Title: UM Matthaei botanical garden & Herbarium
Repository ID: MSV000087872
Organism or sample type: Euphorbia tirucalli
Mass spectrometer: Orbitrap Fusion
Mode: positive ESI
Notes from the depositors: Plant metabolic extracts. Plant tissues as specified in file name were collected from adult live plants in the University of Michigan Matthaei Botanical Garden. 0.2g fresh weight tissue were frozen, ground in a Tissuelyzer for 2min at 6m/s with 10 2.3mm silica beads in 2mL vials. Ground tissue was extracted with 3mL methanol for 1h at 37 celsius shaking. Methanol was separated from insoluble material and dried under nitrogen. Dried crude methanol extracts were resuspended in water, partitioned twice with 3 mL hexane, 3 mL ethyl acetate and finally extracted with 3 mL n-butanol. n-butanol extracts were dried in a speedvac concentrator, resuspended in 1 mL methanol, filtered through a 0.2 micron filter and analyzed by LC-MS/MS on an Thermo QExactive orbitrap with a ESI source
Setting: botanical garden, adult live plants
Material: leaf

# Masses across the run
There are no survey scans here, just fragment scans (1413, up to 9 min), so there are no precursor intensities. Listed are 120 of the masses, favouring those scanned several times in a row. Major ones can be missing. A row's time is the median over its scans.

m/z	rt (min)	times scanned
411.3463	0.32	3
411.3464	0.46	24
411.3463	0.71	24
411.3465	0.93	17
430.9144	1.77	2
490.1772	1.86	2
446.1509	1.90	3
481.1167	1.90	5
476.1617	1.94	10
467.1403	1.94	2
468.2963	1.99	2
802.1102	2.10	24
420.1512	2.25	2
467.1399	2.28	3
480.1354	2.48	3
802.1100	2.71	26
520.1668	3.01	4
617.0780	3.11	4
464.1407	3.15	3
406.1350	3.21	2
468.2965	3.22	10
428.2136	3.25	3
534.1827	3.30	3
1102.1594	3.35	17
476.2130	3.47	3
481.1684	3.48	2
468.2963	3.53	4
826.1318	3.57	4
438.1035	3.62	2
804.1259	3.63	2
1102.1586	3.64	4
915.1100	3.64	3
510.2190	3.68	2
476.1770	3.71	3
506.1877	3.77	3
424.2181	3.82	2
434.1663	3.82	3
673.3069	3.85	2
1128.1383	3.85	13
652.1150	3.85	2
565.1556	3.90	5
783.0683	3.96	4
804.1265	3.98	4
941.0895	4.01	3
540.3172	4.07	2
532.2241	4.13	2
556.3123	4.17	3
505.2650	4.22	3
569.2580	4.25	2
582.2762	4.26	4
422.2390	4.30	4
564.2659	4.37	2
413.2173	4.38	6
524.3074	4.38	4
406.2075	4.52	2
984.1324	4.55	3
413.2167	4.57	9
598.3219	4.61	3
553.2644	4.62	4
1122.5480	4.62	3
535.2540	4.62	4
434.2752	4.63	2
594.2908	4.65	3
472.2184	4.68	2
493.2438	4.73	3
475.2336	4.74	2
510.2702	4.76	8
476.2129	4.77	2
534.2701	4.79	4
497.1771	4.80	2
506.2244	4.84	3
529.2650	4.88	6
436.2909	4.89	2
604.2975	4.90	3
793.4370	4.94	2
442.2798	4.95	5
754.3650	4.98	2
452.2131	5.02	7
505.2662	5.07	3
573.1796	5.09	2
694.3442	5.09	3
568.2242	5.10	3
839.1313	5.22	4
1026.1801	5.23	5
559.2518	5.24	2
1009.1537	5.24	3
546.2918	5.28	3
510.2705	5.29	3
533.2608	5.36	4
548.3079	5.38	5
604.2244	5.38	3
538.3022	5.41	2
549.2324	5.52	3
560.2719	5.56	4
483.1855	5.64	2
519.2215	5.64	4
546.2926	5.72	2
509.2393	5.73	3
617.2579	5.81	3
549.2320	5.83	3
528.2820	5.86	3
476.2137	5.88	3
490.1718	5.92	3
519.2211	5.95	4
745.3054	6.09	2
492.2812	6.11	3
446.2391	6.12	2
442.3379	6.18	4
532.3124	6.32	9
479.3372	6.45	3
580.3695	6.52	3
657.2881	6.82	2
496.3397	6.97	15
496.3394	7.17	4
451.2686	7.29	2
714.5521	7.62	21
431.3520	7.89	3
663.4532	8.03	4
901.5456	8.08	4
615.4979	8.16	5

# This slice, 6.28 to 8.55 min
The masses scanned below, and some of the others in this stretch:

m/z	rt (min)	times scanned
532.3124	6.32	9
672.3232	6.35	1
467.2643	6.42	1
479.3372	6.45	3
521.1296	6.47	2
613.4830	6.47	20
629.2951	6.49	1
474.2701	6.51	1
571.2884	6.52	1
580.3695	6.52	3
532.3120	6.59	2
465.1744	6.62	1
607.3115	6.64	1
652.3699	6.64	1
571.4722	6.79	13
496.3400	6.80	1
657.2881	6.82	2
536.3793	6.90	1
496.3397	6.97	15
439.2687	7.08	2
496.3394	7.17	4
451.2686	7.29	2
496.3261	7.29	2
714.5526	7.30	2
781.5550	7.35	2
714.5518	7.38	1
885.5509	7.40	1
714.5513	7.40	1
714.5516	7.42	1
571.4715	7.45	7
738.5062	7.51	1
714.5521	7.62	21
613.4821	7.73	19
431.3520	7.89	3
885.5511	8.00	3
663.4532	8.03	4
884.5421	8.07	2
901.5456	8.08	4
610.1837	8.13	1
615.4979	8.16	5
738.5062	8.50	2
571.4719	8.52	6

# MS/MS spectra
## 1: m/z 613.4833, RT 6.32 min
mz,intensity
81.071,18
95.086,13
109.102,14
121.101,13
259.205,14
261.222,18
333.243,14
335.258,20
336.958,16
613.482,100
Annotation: C39H65O5+; most likely C39H64O5 as [M+H]+. No structure assigned. Class: Glycerolipids.
Peaks: 81.071 = C6H9+ | 95.086 = C7H11+ | 109.102 = C8H13+ | 121.101 = C9H13+ | 259.205 = C18H27O+ | 261.222 = C18H29O+ | 333.243 = C21H33O3+ | 335.258 = C21H35O3+ | 613.482 = precursor

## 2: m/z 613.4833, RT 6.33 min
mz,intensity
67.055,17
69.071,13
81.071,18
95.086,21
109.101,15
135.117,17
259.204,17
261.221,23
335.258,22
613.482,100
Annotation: C39H65O5+; most likely C39H64O5 as [M+H]+. No structure assigned.
Peaks: 67.055 = C5H7+ | 69.071 = C5H9+ | 81.071 = C6H9+ | 95.086 = C7H11+ | 109.101 = C8H13+ | 135.117 = C10H15+ | 261.221 = C18H29O+ | 335.258 = C21H35O3+ | 613.482 = precursor

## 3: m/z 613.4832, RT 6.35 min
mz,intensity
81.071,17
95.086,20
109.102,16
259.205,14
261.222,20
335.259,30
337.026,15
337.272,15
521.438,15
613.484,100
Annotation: C39H65O5+; most likely C39H64O5 as [M+H]+. No structure assigned. Class: Glycerolipids.
Peaks: 81.071 = C6H9+ | 95.086 = C7H11+ | 109.102 = C8H13+ | 261.222 = C18H29O+ | 335.259 = C21H35O3+ | 521.438 = C36H57O2+ (loss of C3H8O3) | 613.484 = precursor

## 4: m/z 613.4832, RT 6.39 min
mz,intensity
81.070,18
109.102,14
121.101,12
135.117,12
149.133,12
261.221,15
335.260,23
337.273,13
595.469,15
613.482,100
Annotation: C39H65O5+; most likely C39H64O5 as [M+H]+. No structure assigned. Class: Glycerolipids.
Peaks: 81.070 = C6H9+ | 109.102 = C8H13+ | 121.101 = C9H13+ | 135.117 = C10H15+ | 149.133 = C11H17+ | 261.221 = C18H29O+ | 335.260 = C21H35O3+ | 337.273 = C21H37O3+ | 613.482 = precursor

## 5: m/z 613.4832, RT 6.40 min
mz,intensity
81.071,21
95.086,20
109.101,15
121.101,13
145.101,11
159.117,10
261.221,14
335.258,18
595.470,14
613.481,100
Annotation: C39H65O5+; most likely C39H64O5 as [M+H]+. No structure assigned. Class: Glycerolipids.
Peaks: 81.071 = C6H9+ | 95.086 = C7H11+ | 109.101 = C8H13+ | 121.101 = C9H13+ | 145.101 = C11H13+ | 159.117 = C12H15+ | 261.221 = C18H29O+ | 335.258 = C21H35O3+ | 613.481 = precursor

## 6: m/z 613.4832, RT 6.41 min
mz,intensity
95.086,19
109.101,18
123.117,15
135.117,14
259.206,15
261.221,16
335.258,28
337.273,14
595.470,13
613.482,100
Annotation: C39H65O5+; most likely C39H64O5 as [M+H]+. No structure assigned. Class: Glycerolipids.
Peaks: 95.086 = C7H11+ | 109.101 = C8H13+ | 123.117 = C9H15+ | 135.117 = C10H15+ | 259.206 = C18H27O+ | 261.221 = C18H29O+ | 335.258 = C21H35O3+ | 337.273 = C21H37O3+ | 613.482 = precursor

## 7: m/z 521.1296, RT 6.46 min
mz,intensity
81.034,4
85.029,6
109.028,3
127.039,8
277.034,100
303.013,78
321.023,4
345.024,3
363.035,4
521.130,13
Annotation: Ion formula probably C24H25O13+.
Peaks: 85.029 = C4H5O2+ | 277.034 = C13H9O7+ | 363.035 = C16H11O10+ (loss of C8H14O3) | 521.130 = precursor

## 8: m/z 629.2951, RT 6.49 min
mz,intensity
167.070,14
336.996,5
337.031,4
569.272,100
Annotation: Ion formula probably C32H46NaO11+. Another ion of the same compound would help confirm this.
Peaks: 167.070 = C9H11O3+ | 569.272 = C30H42NaO9+ (loss of C2H4O2)

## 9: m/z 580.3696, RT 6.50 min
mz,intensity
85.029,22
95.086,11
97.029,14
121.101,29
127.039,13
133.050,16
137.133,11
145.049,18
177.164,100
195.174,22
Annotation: C28H54NO11+; most likely C28H50O11 as [M+NH4]+. No structure assigned. Class: Prenol lipids.
Peaks: 85.029 = C4H5O2+ | 95.086 = C7H11+ | 97.029 = C5H5O2+ | 121.101 = C9H13+ | 133.050 = C5H9O4+ | 137.133 = C10H17+ | 145.049 = C6H9O4+ | 177.164 = C13H21+ | 195.174 = C13H23O+

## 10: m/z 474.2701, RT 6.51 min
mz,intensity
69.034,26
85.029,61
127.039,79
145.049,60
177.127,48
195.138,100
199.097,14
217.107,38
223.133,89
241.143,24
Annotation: Ion formula probably C23H40NO9+.
Peaks: 69.034 = C4H5O+ | 85.029 = C4H5O2+ | 145.049 = C6H9O4+ | 177.127 = C12H17O+ | 195.138 = C12H19O2+ | 199.097 = C10H15O4+ | 217.107 = C10H17O5+ | 223.133 = C13H19O3+ | 241.143 = C13H21O4+

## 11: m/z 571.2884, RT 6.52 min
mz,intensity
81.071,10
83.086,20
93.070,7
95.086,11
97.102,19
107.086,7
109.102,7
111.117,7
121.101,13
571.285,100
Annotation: Low-mass fragments fit 121.101 C9H13+, 111.117 C8H15+, 109.102 C8H13+, 107.086 C8H11+, 97.102 C7H13+, 95.086 C7H11+, 93.070 C7H9+, 83.086 C6H11+, 81.071 C6H9+. Candidate ion formulas, none certain: C25H48O12P+, score 0.46; C30H44NaO9+, score 0.20.

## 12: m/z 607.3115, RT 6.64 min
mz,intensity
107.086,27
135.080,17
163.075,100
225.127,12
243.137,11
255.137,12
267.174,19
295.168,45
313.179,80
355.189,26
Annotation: Ion formula probably C32H47O11+.
Peaks: 107.086 = C8H11+ | 135.080 = C9H11O+ | 163.075 = C10H11O2+ | 225.127 = C16H17O+ | 243.137 = C16H19O2+ | 255.137 = C17H19O2+ | 267.174 = C19H23O+ | 313.179 = C20H25O3+

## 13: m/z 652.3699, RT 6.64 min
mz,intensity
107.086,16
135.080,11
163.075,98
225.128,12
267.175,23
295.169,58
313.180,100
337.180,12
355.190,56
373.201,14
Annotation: C34H54NO11+; most likely C34H50O11 as [M+NH4]+. No structure assigned.
Peaks: 107.086 = C8H11+ | 135.080 = C9H11O+ | 163.075 = C10H11O2+ | 225.128 = C16H17O+ | 267.175 = C19H23O+ | 295.169 = C20H23O2+ | 313.180 = C20H25O3+ | 337.180 = C22H25O3+ | 355.190 = C22H27O4+ | 373.201 = C22H29O5+

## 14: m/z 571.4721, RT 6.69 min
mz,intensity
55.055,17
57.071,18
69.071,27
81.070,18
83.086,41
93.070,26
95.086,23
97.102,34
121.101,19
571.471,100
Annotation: Ion formula probably C37H63O4+.
Peaks: 55.055 = C4H7+ | 57.071 = C4H9+ | 69.071 = C5H9+ | 81.070 = C6H9+ | 83.086 = C6H11+ | 93.070 = C7H9+ | 95.086 = C7H11+ | 97.102 = C7H13+ | 121.101 = C9H13+ | 571.471 = precursor

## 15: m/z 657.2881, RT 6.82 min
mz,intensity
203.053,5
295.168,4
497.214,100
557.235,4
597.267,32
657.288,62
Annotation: C33H46NaO12+; most likely C33H46O12 as [M+Na]+. No structure assigned. Class: Prenol lipids.
Peaks: 203.053 = C6H12NaO6+ | 497.214 = C26H34NaO8+ (loss of C7H12O4) | 557.235 = C28H38NaO10+ (loss of C5H8O2) | 597.267 = C31H42NaO10+ (loss of C2H4O2) | 657.288 = precursor

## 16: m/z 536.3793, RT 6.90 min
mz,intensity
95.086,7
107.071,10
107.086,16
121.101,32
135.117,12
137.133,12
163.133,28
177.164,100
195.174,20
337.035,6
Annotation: Candidate ion formulas, none certain: C27H54NO9+, score 0.73. Assuming C27H54NO9+: fragment formulas: 195.174 C13H23O+, 177.164 C13H21+, 163.133 C8H19O3+, 137.133 C10H17+, 135.117 C10H15+, 121.101 C9H13+, 107.086 C8H11+, 107.071 C4H11O3+, 95.086 C7H11+.

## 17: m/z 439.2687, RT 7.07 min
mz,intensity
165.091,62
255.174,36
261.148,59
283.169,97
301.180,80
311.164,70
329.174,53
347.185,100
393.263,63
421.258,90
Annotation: C24H39O7+; most likely C24H38O7 as [M+H]+. No structure assigned. Some main peaks are unassigned, so the spectrum may be mixed.

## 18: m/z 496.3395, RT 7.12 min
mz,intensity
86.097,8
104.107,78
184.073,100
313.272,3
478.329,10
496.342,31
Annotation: [M+H]+ of LPC 16:0, C24H50NO7P (rule-based lipid annotation).
Peaks: 86.097 = C5H12N+ | 104.107 = C5H14NO+ | 184.073 = C5H15NO4P+ | 478.329 = C24H49NO6P+ (loss of H2O) | 496.342 = precursor

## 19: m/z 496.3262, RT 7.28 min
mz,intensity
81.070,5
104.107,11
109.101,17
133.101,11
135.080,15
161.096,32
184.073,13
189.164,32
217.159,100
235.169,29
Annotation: C27H46NO7+; most likely C27H42O7 as [M+NH4]+. No structure assigned.
Peaks: 81.070 = C6H9+ | 109.101 = C8H13+ | 133.101 = C10H13+ | 135.080 = C9H11O+ | 161.096 = C11H13O+ | 189.164 = C14H21+ | 217.159 = C15H21O+ | 235.169 = C15H23O2+

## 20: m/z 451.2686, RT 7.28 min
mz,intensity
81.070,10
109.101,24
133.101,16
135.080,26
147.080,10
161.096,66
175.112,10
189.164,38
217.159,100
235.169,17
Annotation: Ion formula probably C25H39O7+.
Peaks: 81.070 = C6H9+ | 109.101 = C8H13+ | 133.101 = C10H13+ | 135.080 = C9H11O+ | 147.080 = C10H11O+ | 161.096 = C11H13O+ | 175.112 = C12H15O+ | 189.164 = C14H21+ | 217.159 = C15H21O+ | 235.169 = C15H23O2+

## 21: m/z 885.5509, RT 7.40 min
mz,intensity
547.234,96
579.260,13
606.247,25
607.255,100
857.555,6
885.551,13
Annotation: [M+H]+ of C55H72N4O6; a weak lead is Pheophytin-b, C=Cc1c(C)c2cc3nc(c4c5[nH]c(cc6nc(cc1[nH]2)C(C=O)=C6CC)c(C)c5C(=O)C4C(=O)OC)C(CCC(=O)OCC=C(C)CCCC(C)CCCC(C)CCCC(C)C)C3C or something close to it. Class: Tetrapyrroles and derivatives.
Peaks: 547.234 = C33H31N4O4+ | 579.260 = C34H35N4O5+ | 606.247 = C35H34N4O6+• | 607.255 = C35H35N4O6+ | 885.551 = precursor

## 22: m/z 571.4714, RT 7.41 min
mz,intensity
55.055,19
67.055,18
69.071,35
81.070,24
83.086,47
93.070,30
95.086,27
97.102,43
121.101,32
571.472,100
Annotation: Ion formula probably C37H63O4+.
Peaks: 55.055 = C4H7+ | 67.055 = C5H7+ | 69.071 = C5H9+ | 81.070 = C6H9+ | 83.086 = C6H11+ | 93.070 = C7H9+ | 95.086 = C7H11+ | 97.102 = C7H13+ | 121.101 = C9H13+ | 571.472 = precursor

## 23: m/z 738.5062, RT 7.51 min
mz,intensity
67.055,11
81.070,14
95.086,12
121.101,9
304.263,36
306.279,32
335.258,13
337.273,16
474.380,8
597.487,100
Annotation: phosphatidylethanolamine; PE 36:5; C41H72NO8P; [M+H]+.
Peaks: 67.055 = C5H7+ | 81.070 = C6H9+ | 95.086 = C7H11+ | 121.101 = C9H13+ | 304.263 = C20H34NO+ | 306.279 = C20H36NO+ | 335.258 = C21H35O3+ | 337.273 = C21H37O3+

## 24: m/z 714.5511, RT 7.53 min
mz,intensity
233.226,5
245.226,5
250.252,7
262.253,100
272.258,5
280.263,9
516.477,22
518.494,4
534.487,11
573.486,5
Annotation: Tentatively the lipid HexCer 34:2;O3 (C40H75NO9, [M+H]+).
Peaks: 233.226 = C17H29+ | 245.226 = C18H29+ | 250.252 = C17H32N+ | 262.253 = C18H32N+ | 272.258 = C16H34NO2+ | 280.263 = C18H34NO+ | 516.477 = C34H62NO2+ (loss of C6H14O7) | 518.494 = C34H64NO2+ (loss of C6H12O7) | 534.487 = C34H64NO3+ (loss of C6H12O6)

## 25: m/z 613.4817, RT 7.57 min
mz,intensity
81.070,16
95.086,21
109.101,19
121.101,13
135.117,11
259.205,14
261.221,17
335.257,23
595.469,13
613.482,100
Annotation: C39H65O5+; most likely C39H64O5 as [M+H]+. No structure assigned.
Peaks: 81.070 = C6H9+ | 95.086 = C7H11+ | 109.101 = C8H13+ | 121.101 = C9H13+ | 135.117 = C10H15+ | 259.205 = C18H27O+ | 261.221 = C18H29O+ | 335.257 = C21H35O3+ | 613.482 = precursor

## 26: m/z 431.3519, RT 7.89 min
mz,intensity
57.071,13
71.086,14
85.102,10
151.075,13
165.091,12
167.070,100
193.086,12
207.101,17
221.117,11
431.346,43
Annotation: The ion is C28H47O3+.
Peaks: 57.071 = C4H9+ | 71.086 = C5H11+ | 85.102 = C6H13+ | 151.075 = C9H11O2+ | 165.091 = C10H13O2+ | 167.070 = C9H11O3+ | 193.086 = C11H13O3+ | 207.101 = C12H15O3+ | 221.117 = C13H17O3+

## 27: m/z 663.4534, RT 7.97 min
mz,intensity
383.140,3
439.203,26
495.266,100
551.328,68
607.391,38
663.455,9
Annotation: Neutral formula C42H63O4P ([M+H]+); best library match Tris(2,4-di-tert-butylphenyl)phosphate, SMILES CC(C)(C)c1ccc(OP(=O)(Oc2ccc(C(C)(C)C)cc2C(C)(C)C)Oc2ccc(C(C)(C)C)cc2C(C)(C)C)c(C(C)(C)C)c1. (Organic phosphoric acids and derivatives).
Peaks: 383.140 = C22H24O4P+ | 439.203 = C26H32O4P+ | 495.266 = C30H40O4P+ (loss of C12H24) | 551.328 = C34H48O4P+ (loss of C8H16) | 607.391 = C38H56O4P+ (loss of C4H8) | 663.455 = precursor

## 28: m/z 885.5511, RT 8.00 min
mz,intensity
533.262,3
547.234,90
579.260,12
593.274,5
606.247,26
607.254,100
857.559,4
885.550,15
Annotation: [M+H]+ of C55H72N4O6; a weak lead is Pheophytin-b, C=Cc1c(C)c2cc3nc(c4c5[nH]c(cc6nc(cc1[nH]2)C(C=O)=C6CC)c(C)c5C(=O)C4C(=O)OC)C(CCC(=O)OCC=C(C)CCCC(C)CCCC(C)CCCC(C)C)C3C or something close to it. Class: Tetrapyrroles and derivatives.
Peaks: 547.234 = C33H31N4O4+ | 579.260 = C34H35N4O5+ | 606.247 = C35H34N4O6+• | 607.254 = C35H35N4O6+ | 857.559 = C54H73N4O5+ (loss of CO) | 885.550 = precursor

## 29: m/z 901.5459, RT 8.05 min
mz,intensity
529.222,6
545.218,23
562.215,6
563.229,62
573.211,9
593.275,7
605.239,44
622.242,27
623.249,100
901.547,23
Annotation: Ion formula probably C55H73N4O7+.
Structure candidates for C55H72N4O7 [M+H]+, most likely first: C=CC1=C(C)C2=NC1=CC1=NC(=C(CC)C1=CO)C=c1[nH]c3c(c1C)C(=O)C(O)(C(=O)OC)C=3C1=NC(=C2)C(C)C1CCC(=O)OCC=C(C)CCCC(C)CCCC(C)CCCC(C)C, p=0.50 | none of these, p=0.50
Peaks: 529.222 = C32H33O7+ | 545.218 = C33H29N4O4+ | 563.229 = C33H31N4O5+ | 593.275 = C35H37N4O5+ | 605.239 = C35H33N4O6+ | 622.242 = C35H34N4O7+• | 623.249 = C35H35N4O7+ | 901.547 = precursor

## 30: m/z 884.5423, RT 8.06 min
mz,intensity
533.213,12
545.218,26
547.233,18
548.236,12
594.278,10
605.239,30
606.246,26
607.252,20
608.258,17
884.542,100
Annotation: Ion formula probably C55H71N4O6+. The selected precursor is its M+1 isotope peak.

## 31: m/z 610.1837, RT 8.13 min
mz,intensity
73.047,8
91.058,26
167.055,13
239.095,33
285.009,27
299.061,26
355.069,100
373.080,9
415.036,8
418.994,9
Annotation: Likely siloxane background ion.

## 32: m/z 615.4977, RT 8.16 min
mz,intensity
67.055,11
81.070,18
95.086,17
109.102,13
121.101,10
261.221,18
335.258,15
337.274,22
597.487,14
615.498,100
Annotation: C39H67O5+; most likely C39H66O5 as [M+H]+. No structure assigned.
Peaks: 67.055 = C5H7+ | 81.070 = C6H9+ | 95.086 = C7H11+ | 109.102 = C8H13+ | 121.101 = C9H13+ | 261.221 = C18H29O+ | 335.258 = C21H35O3+ | 337.274 = C21H37O3+ | 597.487 = C39H65O4+ (loss of H2O) | 615.498 = precursor

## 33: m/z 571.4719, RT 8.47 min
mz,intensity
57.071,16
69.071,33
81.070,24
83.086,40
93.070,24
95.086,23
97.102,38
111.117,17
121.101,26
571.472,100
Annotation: Ion formula probably C37H63O4+.
Peaks: 57.071 = C4H9+ | 69.071 = C5H9+ | 81.070 = C6H9+ | 83.086 = C6H11+ | 93.070 = C7H9+ | 95.086 = C7H11+ | 97.102 = C7H13+ | 111.117 = C8H15+ | 121.101 = C9H13+ | 571.472 = precursor

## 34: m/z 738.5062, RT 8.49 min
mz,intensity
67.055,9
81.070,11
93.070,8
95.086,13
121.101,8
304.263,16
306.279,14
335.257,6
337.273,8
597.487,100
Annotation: Lipid: PE 36:5 (C41H72NO8P, [M+H]+).
Peaks: 67.055 = C5H7+ | 81.070 = C6H9+ | 93.070 = C7H9+ | 95.086 = C7H11+ | 121.101 = C9H13+ | 304.263 = C20H34NO+ | 306.279 = C20H36NO+

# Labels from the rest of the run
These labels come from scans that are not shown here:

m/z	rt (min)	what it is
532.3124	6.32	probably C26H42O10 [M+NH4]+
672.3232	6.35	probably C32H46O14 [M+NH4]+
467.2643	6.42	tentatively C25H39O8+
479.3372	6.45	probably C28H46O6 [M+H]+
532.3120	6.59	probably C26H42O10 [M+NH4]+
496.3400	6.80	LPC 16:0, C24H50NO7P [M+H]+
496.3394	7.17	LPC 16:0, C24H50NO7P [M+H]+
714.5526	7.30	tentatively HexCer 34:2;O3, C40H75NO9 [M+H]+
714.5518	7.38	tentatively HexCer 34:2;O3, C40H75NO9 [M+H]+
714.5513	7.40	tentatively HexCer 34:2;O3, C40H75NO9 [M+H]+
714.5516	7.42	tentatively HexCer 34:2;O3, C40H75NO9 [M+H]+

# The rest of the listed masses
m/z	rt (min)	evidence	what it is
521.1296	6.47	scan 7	tentatively C24H25O13+
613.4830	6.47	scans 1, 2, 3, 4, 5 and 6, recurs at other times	probably C39H64O5 [M+H]+ (perhaps background, or a peak's tail)
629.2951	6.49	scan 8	tentatively C32H46NaO11+
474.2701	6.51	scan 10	tentatively C23H40NO9+
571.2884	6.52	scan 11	not assigned
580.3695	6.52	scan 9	probably C28H50O11 [M+NH4]+
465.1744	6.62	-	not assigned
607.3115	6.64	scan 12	tentatively C32H47O11+
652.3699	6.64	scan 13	probably C34H50O11 [M+NH4]+
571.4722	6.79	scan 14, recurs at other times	tentatively C37H63O4+ (perhaps background, or a peak's tail)
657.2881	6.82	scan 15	probably C33H46O12 [M+Na]+
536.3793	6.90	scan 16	not assigned
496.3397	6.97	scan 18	LPC 16:0, C24H50NO7P [M+H]+
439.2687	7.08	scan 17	probably C24H38O7 [M+H]+ (the spectrum may be mixed)
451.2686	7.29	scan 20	tentatively C25H39O7+
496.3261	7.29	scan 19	probably C27H42O7 [M+NH4]+
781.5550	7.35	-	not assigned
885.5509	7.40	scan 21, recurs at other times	tentatively Pheophytin-b or an isomer, C55H72N4O6 [M+H]+ (perhaps background, or a peak's tail)
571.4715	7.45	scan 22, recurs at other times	tentatively C37H63O4+ (perhaps background, or a peak's tail)
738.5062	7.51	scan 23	PE 36:5, C41H72NO8P [M+H]+
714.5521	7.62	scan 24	tentatively HexCer 34:2;O3, C40H75NO9 [M+H]+
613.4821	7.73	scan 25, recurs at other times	probably C39H64O5 [M+H]+ (perhaps background, or a peak's tail)
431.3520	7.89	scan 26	C28H47O3+
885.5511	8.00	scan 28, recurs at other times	tentatively Pheophytin-b or an isomer, C55H72N4O6 [M+H]+ (perhaps background, or a peak's tail)
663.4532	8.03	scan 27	putatively Tris(2,4-di-tert-butylphenyl)phosphate, C42H63O4P [M+H]+, usually a lab contaminant
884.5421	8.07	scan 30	perhaps an isotope peak of C55H71N4O6+
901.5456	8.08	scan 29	tentatively C55H73N4O7+
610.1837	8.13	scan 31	probably a siloxane background ion
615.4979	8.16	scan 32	probably C39H66O5 [M+H]+
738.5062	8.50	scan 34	PE 36:5, C41H72NO8P [M+H]+
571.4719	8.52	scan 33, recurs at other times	tentatively C37H63O4+ (perhaps background, or a peak's tail)